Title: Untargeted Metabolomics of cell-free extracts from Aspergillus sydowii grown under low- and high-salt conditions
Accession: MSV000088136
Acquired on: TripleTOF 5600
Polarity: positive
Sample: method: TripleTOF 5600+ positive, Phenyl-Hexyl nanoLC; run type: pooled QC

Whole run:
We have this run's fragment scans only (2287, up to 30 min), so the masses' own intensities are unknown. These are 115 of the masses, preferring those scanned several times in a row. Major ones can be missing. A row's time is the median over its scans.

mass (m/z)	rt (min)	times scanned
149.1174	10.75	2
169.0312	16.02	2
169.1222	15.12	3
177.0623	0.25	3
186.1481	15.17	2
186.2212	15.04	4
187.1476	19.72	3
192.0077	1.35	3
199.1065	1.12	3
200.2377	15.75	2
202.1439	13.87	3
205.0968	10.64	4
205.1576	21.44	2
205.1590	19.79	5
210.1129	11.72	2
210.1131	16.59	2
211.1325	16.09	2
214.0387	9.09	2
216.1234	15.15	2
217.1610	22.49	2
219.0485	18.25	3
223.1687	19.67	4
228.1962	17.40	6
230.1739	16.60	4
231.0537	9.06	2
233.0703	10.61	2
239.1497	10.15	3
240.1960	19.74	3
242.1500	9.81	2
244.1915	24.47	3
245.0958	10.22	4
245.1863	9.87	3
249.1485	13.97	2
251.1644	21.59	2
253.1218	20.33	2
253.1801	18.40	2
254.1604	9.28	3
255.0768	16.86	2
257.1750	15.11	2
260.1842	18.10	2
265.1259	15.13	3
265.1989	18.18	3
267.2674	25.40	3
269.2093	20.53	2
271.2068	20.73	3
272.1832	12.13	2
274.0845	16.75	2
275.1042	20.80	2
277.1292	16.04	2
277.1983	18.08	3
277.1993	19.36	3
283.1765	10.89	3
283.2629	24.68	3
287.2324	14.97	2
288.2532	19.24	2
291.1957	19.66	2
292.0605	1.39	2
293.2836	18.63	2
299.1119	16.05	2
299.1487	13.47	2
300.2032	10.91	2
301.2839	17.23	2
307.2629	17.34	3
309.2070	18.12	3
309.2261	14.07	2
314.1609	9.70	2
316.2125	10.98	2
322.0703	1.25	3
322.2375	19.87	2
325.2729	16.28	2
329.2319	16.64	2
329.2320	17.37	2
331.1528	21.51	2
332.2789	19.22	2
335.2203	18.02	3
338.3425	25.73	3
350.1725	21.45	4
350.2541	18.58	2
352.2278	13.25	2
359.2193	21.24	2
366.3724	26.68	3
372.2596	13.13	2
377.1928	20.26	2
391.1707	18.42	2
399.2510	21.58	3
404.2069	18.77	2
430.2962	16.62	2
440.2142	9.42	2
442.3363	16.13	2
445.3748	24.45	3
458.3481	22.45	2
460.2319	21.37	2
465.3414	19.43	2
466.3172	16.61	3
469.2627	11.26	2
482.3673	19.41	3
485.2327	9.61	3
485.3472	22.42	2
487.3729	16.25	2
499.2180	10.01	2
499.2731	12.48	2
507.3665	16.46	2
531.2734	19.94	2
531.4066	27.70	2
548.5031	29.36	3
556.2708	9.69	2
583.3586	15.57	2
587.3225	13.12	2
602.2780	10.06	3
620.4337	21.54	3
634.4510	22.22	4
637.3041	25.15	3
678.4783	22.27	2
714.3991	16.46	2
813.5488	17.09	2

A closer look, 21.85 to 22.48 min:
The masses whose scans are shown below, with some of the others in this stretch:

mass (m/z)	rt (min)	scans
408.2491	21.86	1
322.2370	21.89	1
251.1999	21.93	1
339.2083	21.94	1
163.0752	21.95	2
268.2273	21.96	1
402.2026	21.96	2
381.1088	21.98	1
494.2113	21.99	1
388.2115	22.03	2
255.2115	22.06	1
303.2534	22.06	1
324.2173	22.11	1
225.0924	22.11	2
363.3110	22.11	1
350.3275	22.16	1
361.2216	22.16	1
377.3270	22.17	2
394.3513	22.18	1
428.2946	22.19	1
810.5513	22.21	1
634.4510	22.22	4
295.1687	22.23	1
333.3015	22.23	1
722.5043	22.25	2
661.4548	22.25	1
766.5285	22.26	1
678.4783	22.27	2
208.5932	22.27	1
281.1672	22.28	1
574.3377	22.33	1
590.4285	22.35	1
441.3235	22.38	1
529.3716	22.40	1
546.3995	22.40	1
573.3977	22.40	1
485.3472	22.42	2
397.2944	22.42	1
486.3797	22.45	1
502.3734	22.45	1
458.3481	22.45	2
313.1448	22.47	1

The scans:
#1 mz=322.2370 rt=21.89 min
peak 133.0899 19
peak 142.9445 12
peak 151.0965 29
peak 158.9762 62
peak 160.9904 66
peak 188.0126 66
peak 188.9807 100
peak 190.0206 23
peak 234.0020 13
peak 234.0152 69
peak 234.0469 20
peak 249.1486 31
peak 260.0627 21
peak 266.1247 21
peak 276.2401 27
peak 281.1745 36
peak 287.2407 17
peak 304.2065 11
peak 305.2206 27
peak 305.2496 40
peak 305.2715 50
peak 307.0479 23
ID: Best ion formula, uncertain: C19H32NO3+. This scan alone may not settle the call. Some main peaks are unassigned, so the spectrum may be mixed.

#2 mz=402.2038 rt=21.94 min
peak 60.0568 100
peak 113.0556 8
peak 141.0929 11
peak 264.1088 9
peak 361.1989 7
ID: Formula candidates: C21H28N3O5+, score 0.09. Low-mass fragments fit 141.0929 C8H13O2+.

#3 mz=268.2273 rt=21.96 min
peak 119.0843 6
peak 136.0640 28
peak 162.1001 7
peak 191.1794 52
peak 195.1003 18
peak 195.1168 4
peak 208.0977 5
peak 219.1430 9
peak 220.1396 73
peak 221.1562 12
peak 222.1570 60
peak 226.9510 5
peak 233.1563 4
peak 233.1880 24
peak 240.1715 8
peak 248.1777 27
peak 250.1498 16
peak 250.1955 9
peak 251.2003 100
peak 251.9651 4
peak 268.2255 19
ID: Tentatively Sclareolide, CC1(C)CCCC2(C)C1CCC1(C)OC(=O)CC12 (C16H26O2, [M+NH4]+).

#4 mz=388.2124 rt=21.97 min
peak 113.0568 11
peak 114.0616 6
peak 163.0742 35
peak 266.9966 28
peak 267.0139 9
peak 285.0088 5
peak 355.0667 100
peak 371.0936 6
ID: Likely siloxane background ion. This scan alone may not settle the call. (p = 0.93)

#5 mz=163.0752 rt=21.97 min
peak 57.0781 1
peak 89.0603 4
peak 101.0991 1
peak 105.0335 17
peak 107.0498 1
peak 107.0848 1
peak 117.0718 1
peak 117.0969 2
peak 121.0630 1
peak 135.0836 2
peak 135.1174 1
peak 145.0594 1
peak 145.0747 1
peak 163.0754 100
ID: Likely formula C10H10O2 ([M+H]+, ion C10H11O2+). (p = 0.86).
Peaks: 105.0335 C7H5O+ (loss of C3H6O); 107.0498 C7H7O+ (loss of C3H4O); 107.0848 C8H11+ (loss of C2O2); 117.0718 C9H9+ (loss of CH2O2); 163.0754 precursor
Chance of each structure for C10H10O2 [M+H]+: Benzoylacetone, CC(=O)CC(=O)c1ccccc1, p=28%; 3-methyl-2,4-benzodioxepine, CC1OC=c2ccccc2=CO1, p=13%; 1-cyclopenta-2,4-dien-1-ylidene-5-hydroxypent-3-en-2-one, O=C(C=CCO)C=C1C=CC=C1, p=13%; Allyl benzoate, C=CCOC(=O)c1ccccc1, p=5%; oxetan-2-yl(phenyl)methanone, O=C(c1ccccc1)C1CCO1, p=4%; none of these, p=37%

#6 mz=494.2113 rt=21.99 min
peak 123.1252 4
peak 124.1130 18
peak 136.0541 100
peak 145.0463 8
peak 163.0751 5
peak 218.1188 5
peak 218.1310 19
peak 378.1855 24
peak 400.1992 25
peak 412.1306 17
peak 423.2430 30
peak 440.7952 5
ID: Formula candidates: C19H38NNaO10P+, score 0.09. Low-mass fragments fit 124.1130 C8H14N+.

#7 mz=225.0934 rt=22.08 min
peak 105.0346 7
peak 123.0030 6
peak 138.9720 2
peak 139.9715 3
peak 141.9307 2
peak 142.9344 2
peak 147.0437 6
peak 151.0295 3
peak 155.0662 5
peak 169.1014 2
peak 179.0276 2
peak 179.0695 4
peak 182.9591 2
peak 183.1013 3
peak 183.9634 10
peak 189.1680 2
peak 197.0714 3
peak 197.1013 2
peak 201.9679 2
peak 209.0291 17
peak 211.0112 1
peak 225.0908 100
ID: Not annotated.

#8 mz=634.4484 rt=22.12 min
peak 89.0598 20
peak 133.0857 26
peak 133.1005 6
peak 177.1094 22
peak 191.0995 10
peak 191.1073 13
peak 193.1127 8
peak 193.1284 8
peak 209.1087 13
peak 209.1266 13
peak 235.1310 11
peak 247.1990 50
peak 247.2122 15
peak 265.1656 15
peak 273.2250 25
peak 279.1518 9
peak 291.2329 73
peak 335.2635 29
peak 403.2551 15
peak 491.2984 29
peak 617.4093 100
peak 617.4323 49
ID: Ion formula C33H64NO10+; adduct and structure open. (p = 0.96). Class: Phenol ethers.
Peaks: 89.0598 C4H9O2+; 133.0857 C6H13O3+; 133.1005 C10H13+; 191.1073 C12H15O2+; 265.1656 C12H25O6+; 273.2250 C19H29O+; 291.2329 C19H31O2+; 617.4323 C33H61O10+ (loss of NH3)

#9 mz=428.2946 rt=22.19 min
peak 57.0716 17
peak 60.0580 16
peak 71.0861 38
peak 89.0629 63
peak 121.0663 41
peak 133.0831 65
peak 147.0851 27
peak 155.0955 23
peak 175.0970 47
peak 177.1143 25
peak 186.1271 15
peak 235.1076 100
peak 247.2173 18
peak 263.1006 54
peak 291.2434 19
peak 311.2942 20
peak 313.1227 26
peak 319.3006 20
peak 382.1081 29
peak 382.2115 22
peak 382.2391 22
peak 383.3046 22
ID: Low-mass fragments fit 71.0861 C5H11+, 57.0716 C4H9+.

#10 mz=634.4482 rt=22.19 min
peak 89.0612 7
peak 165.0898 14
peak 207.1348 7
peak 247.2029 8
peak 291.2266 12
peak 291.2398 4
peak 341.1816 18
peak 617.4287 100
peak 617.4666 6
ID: Tentatively Nonoxynol-9, CCCCCCCCCc1ccc(OCCOCCOCCOCCOCCOCCOCCOCCOCCO)cc1 (C33H60O10, [M+NH4]+). (p = 0.62).
Peaks: 89.0612 C4H9O2+; 341.1816 C14H29O9+; 617.4287 C33H61O10+ (loss of NH3)
Chance of each structure for C33H60O10 [M+NH4]+: Nonoxynol-9, CCCCCCCCCc1ccc(OCCOCCOCCOCCOCCOCCOCCOCCOCCO)cc1, p=62%; CCC(C)CCC(CC)c1ccc(OCCOCCOCCOCCOCCOCCOCCOCCOCCO)cc1, p=7%; CCC(C)CC(C)(CC)c1ccc(OCCOCCOCCOCCOCCOCCOCCOCCOCCO)cc1, p=6%; CCCCCCC(C)(C)c1ccc(OCCOCCOCCOCCOCCOCCOCCOCCOCCO)cc1, p=4%; none of these, p=21%

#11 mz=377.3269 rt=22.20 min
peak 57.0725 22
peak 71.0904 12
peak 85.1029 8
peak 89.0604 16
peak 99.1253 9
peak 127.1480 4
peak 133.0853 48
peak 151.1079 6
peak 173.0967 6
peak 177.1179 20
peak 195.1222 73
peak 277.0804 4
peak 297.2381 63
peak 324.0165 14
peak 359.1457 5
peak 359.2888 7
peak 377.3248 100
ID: Best ion formula, uncertain: C21H45O5+. This scan alone may not settle the call. (p = 0.78).
Peaks: 85.1029 C6H13+; 127.1480 C9H19+; 195.1222 C8H19O5+ (loss of C13H26); 377.3248 precursor
Chance of each structure for C21H44O5 [M+H]+: 2-[2-[2-(2-tridecoxyethoxy)ethoxy]ethoxy]ethanol, CCCCCCCCCCCCCOCCOCCOCCOCCO, p=32%; none of these, p=68%

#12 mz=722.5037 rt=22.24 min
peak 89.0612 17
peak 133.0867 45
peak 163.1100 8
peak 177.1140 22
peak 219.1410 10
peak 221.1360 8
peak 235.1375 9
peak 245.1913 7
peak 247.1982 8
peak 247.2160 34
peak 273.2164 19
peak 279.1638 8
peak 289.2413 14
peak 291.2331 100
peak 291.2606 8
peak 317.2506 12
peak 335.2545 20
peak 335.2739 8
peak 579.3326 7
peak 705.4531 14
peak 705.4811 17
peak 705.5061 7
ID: Ion formula C37H72NO12+; adduct and structure open. (p = 0.96).
Peaks: 89.0612 C4H9O2+; 133.0867 C6H13O3+; 177.1140 C8H17O4+; 245.1913 C17H25O+; 291.2331 C19H31O2+; 317.2506 C21H33O2+; 335.2739 C25H35+; 705.4811 C37H69O12+ (loss of NH3)

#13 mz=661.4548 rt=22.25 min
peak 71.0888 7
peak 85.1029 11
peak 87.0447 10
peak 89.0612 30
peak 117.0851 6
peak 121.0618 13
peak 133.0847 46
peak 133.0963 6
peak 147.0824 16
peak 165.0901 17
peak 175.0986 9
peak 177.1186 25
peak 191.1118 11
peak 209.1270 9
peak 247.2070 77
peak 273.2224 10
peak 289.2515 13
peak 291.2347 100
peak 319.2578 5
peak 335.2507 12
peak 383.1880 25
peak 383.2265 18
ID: [M+H]+ of C35H64O11; a weak lead is CCCCCCCCCc1ccc(OCCOCCOCCOCCOCCOCCOCCOCCOCCOCCO)cc1 or something close to it. (p = 0.52).
Peaks: 85.1029 C6H13+; 87.0447 C4H7O2+; 89.0612 C4H9O2+; 147.0824 C10H11O+; 165.0901 C10H13O2+; 175.0986 C8H15O4+; 247.2070 C17H27O+; 273.2224 C19H29O+; 289.2515 C20H33O+; 291.2347 C19H31O2+; 383.2265 C17H35O9+
Chance of each structure for C35H64O11 [M+H]+: CCCCCCCCCc1ccc(OCCOCCOCCOCCOCCOCCOCCOCCOCCOCCO)cc1, p=35%; CCCCCCCCCc1ccccc1OCCOCCOCCOCCOCCOCCOCCOCCOCCOCCO, p=4%; none of these, p=61%

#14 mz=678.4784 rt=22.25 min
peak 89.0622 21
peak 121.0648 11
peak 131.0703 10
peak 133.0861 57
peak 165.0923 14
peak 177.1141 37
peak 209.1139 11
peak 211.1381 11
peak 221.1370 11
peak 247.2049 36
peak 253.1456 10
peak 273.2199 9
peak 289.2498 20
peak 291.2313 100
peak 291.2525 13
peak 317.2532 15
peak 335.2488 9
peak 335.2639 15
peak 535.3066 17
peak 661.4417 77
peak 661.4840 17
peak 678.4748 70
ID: Comes out with scan 13, and the two masses fit one molecule, C35H64O11, as [M+H]+ there and [M+NH4]+ here. That would make the ion C35H68NO11+.
Peaks: 121.0648 C8H9O+; 131.0703 C6H11O3+; 133.0861 C6H13O3+; 165.0923 C10H13O2+; 177.1141 C8H17O4+; 221.1370 C10H21O5+; 247.2049 C17H27O+; 253.1456 C14H21O4+; 273.2199 C19H29O+; 291.2313 C19H31O2+; 291.2525 C16H35O4+; 678.4748 precursor
Chance of each structure for C35H64O11 [M+NH4]+: CCCCCCCCCc1ccc(OCCOCCOCCOCCOCCOCCOCCOCCOCCOCCO)cc1, p=26%; CCCCCCC(C)(C)c1ccc(OCCOCCOCCOCCOCCOCCOCCOCCOCCOCCO)cc1, p=16%; CC(C)CC(C)CC(C)c1ccc(OCCOCCOCCOCCOCCOCCOCCOCCOCCOCCO)cc1, p=4%; none of these, p=54%

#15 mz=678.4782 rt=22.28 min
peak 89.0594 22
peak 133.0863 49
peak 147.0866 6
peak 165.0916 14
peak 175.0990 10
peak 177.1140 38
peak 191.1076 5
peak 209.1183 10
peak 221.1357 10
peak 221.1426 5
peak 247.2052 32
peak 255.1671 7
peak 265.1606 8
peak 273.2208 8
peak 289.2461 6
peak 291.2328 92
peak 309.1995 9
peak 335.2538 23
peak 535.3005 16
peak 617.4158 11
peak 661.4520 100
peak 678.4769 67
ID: Appears at about the same time as scan 13, and the two masses fit one molecule, C35H64O11, as [M+H]+ there and [M+NH4]+ here. The ion is then C35H68NO11+.
Peaks: 89.0594 C4H9O2+; 133.0863 C6H13O3+; 165.0916 C10H13O2+; 177.1140 C8H17O4+; 191.1076 C12H15O2+; 209.1183 C12H17O3+; 247.2052 C17H27O+; 265.1606 C19H21O+; 273.2208 C19H29O+; 291.2328 C19H31O2+; 661.4520 C35H65O11+ (loss of NH3); 678.4769 precursor
Chance of each structure for C35H64O11 [M+NH4]+: CCCCCCCCCc1ccc(OCCOCCOCCOCCOCCOCCOCCOCCOCCOCCO)cc1, p=27%; CCCCCCC(C)(C)c1ccc(OCCOCCOCCOCCOCCOCCOCCOCCOCCOCCO)cc1, p=16%; CC(C)CC(C)CC(C)c1ccc(OCCOCCOCCOCCOCCOCCOCCOCCOCCOCCO)cc1, p=4%; none of these, p=53%

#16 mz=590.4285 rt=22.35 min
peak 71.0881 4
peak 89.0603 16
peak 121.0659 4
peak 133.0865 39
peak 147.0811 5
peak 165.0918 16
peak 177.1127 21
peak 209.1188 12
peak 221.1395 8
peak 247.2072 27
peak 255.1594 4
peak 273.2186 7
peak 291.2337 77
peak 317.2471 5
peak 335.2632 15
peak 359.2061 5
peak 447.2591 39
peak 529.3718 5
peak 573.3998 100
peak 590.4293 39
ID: [M+NH4]+ of C31H56O9; a weak lead is CCCCCCCCCc1ccc(OCCOCCOCCOCCOCCOCCOCCOCCO)cc1 or something close to it. (p = 0.52).
Peaks: 121.0659 C8H9O+; 147.0811 C10H11O+; 165.0918 C10H13O2+; 209.1188 C12H17O3+; 247.2072 C17H27O+; 255.1594 C14H23O4+; 291.2337 C19H31O2+; 317.2471 C21H33O2+; 359.2061 C18H31O7+; 447.2591 C22H39O9+ (loss of C9H21N); 529.3718 C29H53O8+ (loss of C2H7NO); 573.3998 C31H57O9+ (loss of NH3); 590.4293 precursor
Chance of each structure for C31H56O9 [M+NH4]+: CCCCCCCCCc1ccc(OCCOCCOCCOCCOCCOCCOCCOCCO)cc1, p=43%; CCCCCCC(C)(C)c1ccc(OCCOCCOCCOCCOCCOCCOCCOCCO)cc1, p=11%; CCCCC(CCCC)c1ccc(OCCOCCOCCOCCOCCOCCOCCOCCO)cc1, p=4%; CCC(C)CCC(CC)c1ccc(OCCOCCOCCOCCOCCOCCOCCOCCO)cc1, p=4%; none of these, p=38%

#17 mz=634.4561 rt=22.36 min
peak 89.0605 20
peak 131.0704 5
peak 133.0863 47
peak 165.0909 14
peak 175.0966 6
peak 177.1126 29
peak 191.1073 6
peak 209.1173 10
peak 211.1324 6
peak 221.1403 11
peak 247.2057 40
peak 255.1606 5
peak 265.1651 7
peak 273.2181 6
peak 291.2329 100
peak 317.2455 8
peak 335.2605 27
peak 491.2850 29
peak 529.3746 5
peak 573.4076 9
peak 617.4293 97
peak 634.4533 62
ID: Formula C33H60O10, ion [M+NH4]+. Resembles Nonoxynol-9 (CCCCCCCCCc1ccc(OCCOCCOCCOCCOCCOCCOCCOCCOCCO)cc1) but not peak for peak; possibly an isomer.
Peaks: 89.0605 C4H9O2+; 131.0704 C6H11O3+; 133.0863 C6H13O3+; 165.0909 C10H13O2+; 175.0966 C8H15O4+; 177.1126 C8H17O4+; 191.1073 C12H15O2+; 209.1173 C12H17O3+; 211.1324 C12H19O3+; 221.1403 C10H21O5+; 247.2057 C17H27O+; 291.2329 C19H31O2+; 335.2605 C21H35O3+; 491.2850 C24H43O10+ (loss of C9H21N); 617.4293 C33H61O10+ (loss of NH3); 634.4533 precursor

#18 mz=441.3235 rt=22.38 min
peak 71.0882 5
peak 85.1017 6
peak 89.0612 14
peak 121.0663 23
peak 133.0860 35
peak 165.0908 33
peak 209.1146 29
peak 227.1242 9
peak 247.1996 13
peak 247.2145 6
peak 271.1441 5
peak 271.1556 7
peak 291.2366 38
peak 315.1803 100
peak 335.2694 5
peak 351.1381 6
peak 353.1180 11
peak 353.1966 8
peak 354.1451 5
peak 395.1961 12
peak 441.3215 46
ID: [M+H]+ of C25H44O6; a weak lead is CCCCCCCCCc1ccc(OCCOCCOCCOCCOCCO)cc1 or something close to it. This scan alone may not settle the call. (p = 0.50).
Peaks: 85.1017 C6H13+; 121.0663 C8H9O+; 165.0908 C10H13O2+; 271.1556 C14H23O5+ (loss of C11H22O); 315.1803 C16H27O6+ (loss of C9H18); 441.3215 precursor
Chance of each structure for C25H44O6 [M+H]+: CCCCCCCCCc1ccc(OCCOCCOCCOCCOCCO)cc1, p=32%; CCCCCCC(C)(C)c1ccc(OCCOCCOCCOCCOCCO)cc1, p=3%; none of these, p=65%

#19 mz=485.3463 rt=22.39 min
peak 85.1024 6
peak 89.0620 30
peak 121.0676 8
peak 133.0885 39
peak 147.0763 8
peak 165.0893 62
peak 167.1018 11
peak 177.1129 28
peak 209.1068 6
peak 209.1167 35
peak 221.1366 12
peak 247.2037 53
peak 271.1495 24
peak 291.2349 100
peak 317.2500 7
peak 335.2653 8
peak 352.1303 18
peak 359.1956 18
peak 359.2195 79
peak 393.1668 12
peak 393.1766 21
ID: Best ion formula, uncertain: C27H49O7+. This scan alone may not settle the call. Some main peaks are unassigned, so the spectrum may be mixed.

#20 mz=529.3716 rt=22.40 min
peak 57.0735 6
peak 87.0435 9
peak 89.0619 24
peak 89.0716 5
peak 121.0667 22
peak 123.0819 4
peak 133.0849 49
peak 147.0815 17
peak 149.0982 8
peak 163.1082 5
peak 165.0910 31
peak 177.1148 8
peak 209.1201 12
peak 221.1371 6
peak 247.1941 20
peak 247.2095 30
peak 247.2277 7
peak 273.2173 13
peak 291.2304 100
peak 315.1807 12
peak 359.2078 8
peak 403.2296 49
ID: Likely formula C29H52O8 ([M+H]+, ion C29H53O8+). (p = 0.89).
Peaks: 87.0435 C4H7O2+; 121.0667 C8H9O+; 123.0819 C8H11O+; 147.0815 C10H11O+; 149.0982 C10H13O+; 165.0910 C10H13O2+; 247.2277 C14H31O3+; 291.2304 C19H31O2+; 315.1807 C16H27O6+; 359.2078 C18H31O7+ (loss of C11H22O)
Chance of each structure for C29H52O8 [M+H]+: CCCCCCCCCc1ccc(OCCOCCOCCOCCOCCOCCOCCO)cc1, p=38%; CCCCCCC(C)(C)c1ccc(OCCOCCOCCOCCOCCOCCOCCO)cc1, p=7%; CCCCCCCCCc1ccccc1OCCOCCOCCOCCOCCOCCOCCO, p=5%; none of these, p=50%

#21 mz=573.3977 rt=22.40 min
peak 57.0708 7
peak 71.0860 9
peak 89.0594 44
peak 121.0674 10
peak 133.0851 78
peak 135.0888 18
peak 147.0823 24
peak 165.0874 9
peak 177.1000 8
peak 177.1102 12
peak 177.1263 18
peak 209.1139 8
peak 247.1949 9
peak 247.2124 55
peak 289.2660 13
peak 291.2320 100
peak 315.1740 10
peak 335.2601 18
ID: Comes out with scan 16, and together they fit one molecule, C31H56O9, as [M+NH4]+ there and [M+H]+ here. The ion is then C31H57O9+.
Peaks: 57.0708 C4H9+; 71.0860 C5H11+; 147.0823 C10H11O+; 177.1263 C12H17O+; 291.2320 C19H31O2+; 315.1740 C23H23O+; 335.2601 C21H35O3+
Chance of each structure for C31H56O9 [M+H]+: CCCCCCCCCc1ccc(OCCOCCOCCOCCOCCOCCOCCOCCO)cc1, p=44%; CCCCCCCCCc1ccccc1OCCOCCOCCOCCOCCOCCOCCOCCO, p=3%; none of these, p=53%

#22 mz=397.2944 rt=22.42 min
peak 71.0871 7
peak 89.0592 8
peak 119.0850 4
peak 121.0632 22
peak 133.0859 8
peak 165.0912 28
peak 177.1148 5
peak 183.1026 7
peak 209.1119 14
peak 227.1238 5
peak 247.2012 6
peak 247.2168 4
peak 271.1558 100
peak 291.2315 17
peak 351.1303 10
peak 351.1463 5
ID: Likely formula C23H40O5 ([M+H]+, ion C23H41O5+). (p = 0.94).
Peaks: 71.0871 C5H11+; 119.0850 C9H11+; 165.0912 C10H13O2+; 183.1026 C10H15O3+; 271.1558 C14H23O5+ (loss of C9H18); 291.2315 C19H31O2+ (loss of C4H10O3)
Chance of each structure for C23H40O5 [M+H]+: CCCCCCC(C)(C)c1ccc(OCCOCCOCCOCCO)cc1, p=25%; nonoxynol 4, CCCCCCCCCc1ccc(OCCOCCOCCOCCO)cc1, p=19%; none of these, p=56%

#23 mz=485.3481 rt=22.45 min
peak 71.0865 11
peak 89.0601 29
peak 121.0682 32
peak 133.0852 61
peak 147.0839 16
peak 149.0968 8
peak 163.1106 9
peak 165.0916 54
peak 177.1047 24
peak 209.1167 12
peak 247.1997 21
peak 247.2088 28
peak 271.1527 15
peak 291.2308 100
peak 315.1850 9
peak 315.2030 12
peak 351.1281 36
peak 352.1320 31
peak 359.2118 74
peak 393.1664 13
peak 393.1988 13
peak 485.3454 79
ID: Best ion formula, uncertain: C27H49O7+. (p = 0.64).
Peaks: 71.0865 C5H11+; 149.0968 C10H13O+; 165.0916 C10H13O2+; 209.1167 C12H17O3+; 247.2088 C17H27O+; 271.1527 C14H23O5+; 291.2308 C19H31O2+ (loss of C8H18O5); 485.3454 precursor
Chance of each structure for C27H48O7 [M+H]+: CCCCCCCCCc1ccc(OCCOCCOCCOCCOCCOCCO)cc1, p=38%; CCCCCCCCCc1ccccc1OCCOCCOCCOCCOCCOCCO, p=5%; none of these, p=57%

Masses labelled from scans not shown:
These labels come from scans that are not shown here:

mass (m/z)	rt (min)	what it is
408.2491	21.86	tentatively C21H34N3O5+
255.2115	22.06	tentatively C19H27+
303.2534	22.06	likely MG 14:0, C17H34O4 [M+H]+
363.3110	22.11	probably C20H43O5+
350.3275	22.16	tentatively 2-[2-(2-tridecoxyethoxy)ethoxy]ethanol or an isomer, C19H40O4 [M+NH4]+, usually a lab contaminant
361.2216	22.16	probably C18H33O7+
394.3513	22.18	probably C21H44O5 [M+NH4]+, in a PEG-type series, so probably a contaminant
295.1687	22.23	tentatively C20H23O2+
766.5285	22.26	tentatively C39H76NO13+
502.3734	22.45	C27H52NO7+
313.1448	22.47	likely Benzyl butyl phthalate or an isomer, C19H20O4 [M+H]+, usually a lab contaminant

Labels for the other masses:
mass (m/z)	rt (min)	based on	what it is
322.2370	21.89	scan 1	tentatively C19H32NO3+ (the spectrum may be mixed)
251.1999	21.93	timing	probably [M+H]+ of the molecule that gives 268.2273 (tentatively Sclareolide)
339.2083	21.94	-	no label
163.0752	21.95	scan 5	probably C10H10O2 [M+H]+
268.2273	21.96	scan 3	tentatively Sclareolide, C16H26O2 [M+NH4]+
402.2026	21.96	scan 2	no label
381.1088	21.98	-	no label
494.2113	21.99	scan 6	no label
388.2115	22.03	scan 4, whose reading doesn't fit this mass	no label
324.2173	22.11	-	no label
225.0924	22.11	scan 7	no label
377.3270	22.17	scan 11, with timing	probably [M+H]+ of the molecule that gives 394.3513 (C21H44O5), in a PEG-type series, so probably a contaminant
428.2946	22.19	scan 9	no label
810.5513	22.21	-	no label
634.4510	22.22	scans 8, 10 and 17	tentatively Nonoxynol-9, C33H60O10 [M+NH4]+, usually a lab contaminant
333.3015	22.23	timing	probably [M+H]+ of the molecule that gives 350.3275 (tentatively 2-[2-(2-tridecoxyethoxy)ethoxy]ethanol or an isomer), usually a lab contaminant
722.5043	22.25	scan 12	C37H72NO12+
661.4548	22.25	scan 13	tentatively CCCCCCCCCc1ccc(OCCOCCOCCOCCOCCOCCOCCOCCOCCOCCO)cc1 or an isomer, C35H64O11 [M+H]+, usually a lab contaminant
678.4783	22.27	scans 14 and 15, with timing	probably [M+NH4]+ of the molecule that gives 661.4548 (C35H64O11), usually a lab contaminant
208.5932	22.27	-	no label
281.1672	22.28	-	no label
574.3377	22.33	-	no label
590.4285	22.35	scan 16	tentatively CCCCCCCCCc1ccc(OCCOCCOCCOCCOCCOCCOCCOCCO)cc1 or an isomer, C31H56O9 [M+NH4]+, usually a lab contaminant
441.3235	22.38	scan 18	tentatively CCCCCCCCCc1ccc(OCCOCCOCCOCCOCCO)cc1 or an isomer, C25H44O6 [M+H]+, usually a lab contaminant
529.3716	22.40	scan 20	probably C29H52O8 [M+H]+, in a PEG-type series, so probably a contaminant
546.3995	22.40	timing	probably [M+NH4]+ of the molecule that gives 529.3716 (C29H52O8), in a PEG-type series, so probably a contaminant
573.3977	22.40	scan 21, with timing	probably [M+H]+ of the molecule that gives 590.4285 (tentatively CCCCCCCCCc1ccc(OCCOCCOCCOCCOCCOCCOCCOCCO)cc1 or an isomer), usually a lab contaminant
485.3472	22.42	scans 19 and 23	tentatively C27H49O7+ (the spectrum may be mixed), in a PEG-type series, so probably a contaminant
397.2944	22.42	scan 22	probably C23H40O5 [M+H]+, in a PEG-type series, so probably a contaminant
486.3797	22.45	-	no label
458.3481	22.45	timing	probably [M+NH4]+ of the molecule that gives 441.3235 (tentatively CCCCCCCCCc1ccc(OCCOCCOCCOCCOCCO)cc1 or an isomer), usually a lab contaminant

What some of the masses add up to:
- At 21.96 min, 2 masses probably come from one molecule, tentatively Sclareolide (C16H26O2): 268.2273 [M+NH4]+ and 251.1999 [M+H]+.
- At 22.16 min, 2 masses probably come from one molecule, tentatively 2-[2-(2-tridecoxyethoxy)ethoxy]ethanol or an isomer (C19H40O4), usually a lab contaminant: 350.3275 [M+NH4]+ and 333.3015 [M+H]+.
- At 22.18 min, 2 masses probably come from one molecule, C21H44O5, in a PEG-type series, so probably a contaminant: 394.3513 [M+NH4]+ and 377.3270 [M+H]+.
- At 22.25 min, 2 masses probably come from one molecule, tentatively CCCCCCCCCc1ccc(OCCOCCOCCOCCOCCOCCOCCOCCOCCOCCO)cc1 or an isomer (C35H64O11), usually a lab contaminant: 661.4548 [M+H]+ and 678.4783 [M+NH4]+.
- At 22.35 min, 2 masses probably come from one molecule, tentatively CCCCCCCCCc1ccc(OCCOCCOCCOCCOCCOCCOCCOCCO)cc1 or an isomer (C31H56O9), usually a lab contaminant: 590.4285 [M+NH4]+ and 573.3977 [M+H]+.
- At 22.38 min, 2 masses probably come from one molecule, tentatively CCCCCCCCCc1ccc(OCCOCCOCCOCCOCCO)cc1 or an isomer (C25H44O6), usually a lab contaminant: 441.3235 [M+H]+ and 458.3481 [M+NH4]+.
- At 22.40 min, 2 masses probably come from one molecule, C29H52O8, in a PEG-type series, so probably a contaminant: 529.3716 [M+H]+ and 546.3995 [M+NH4]+.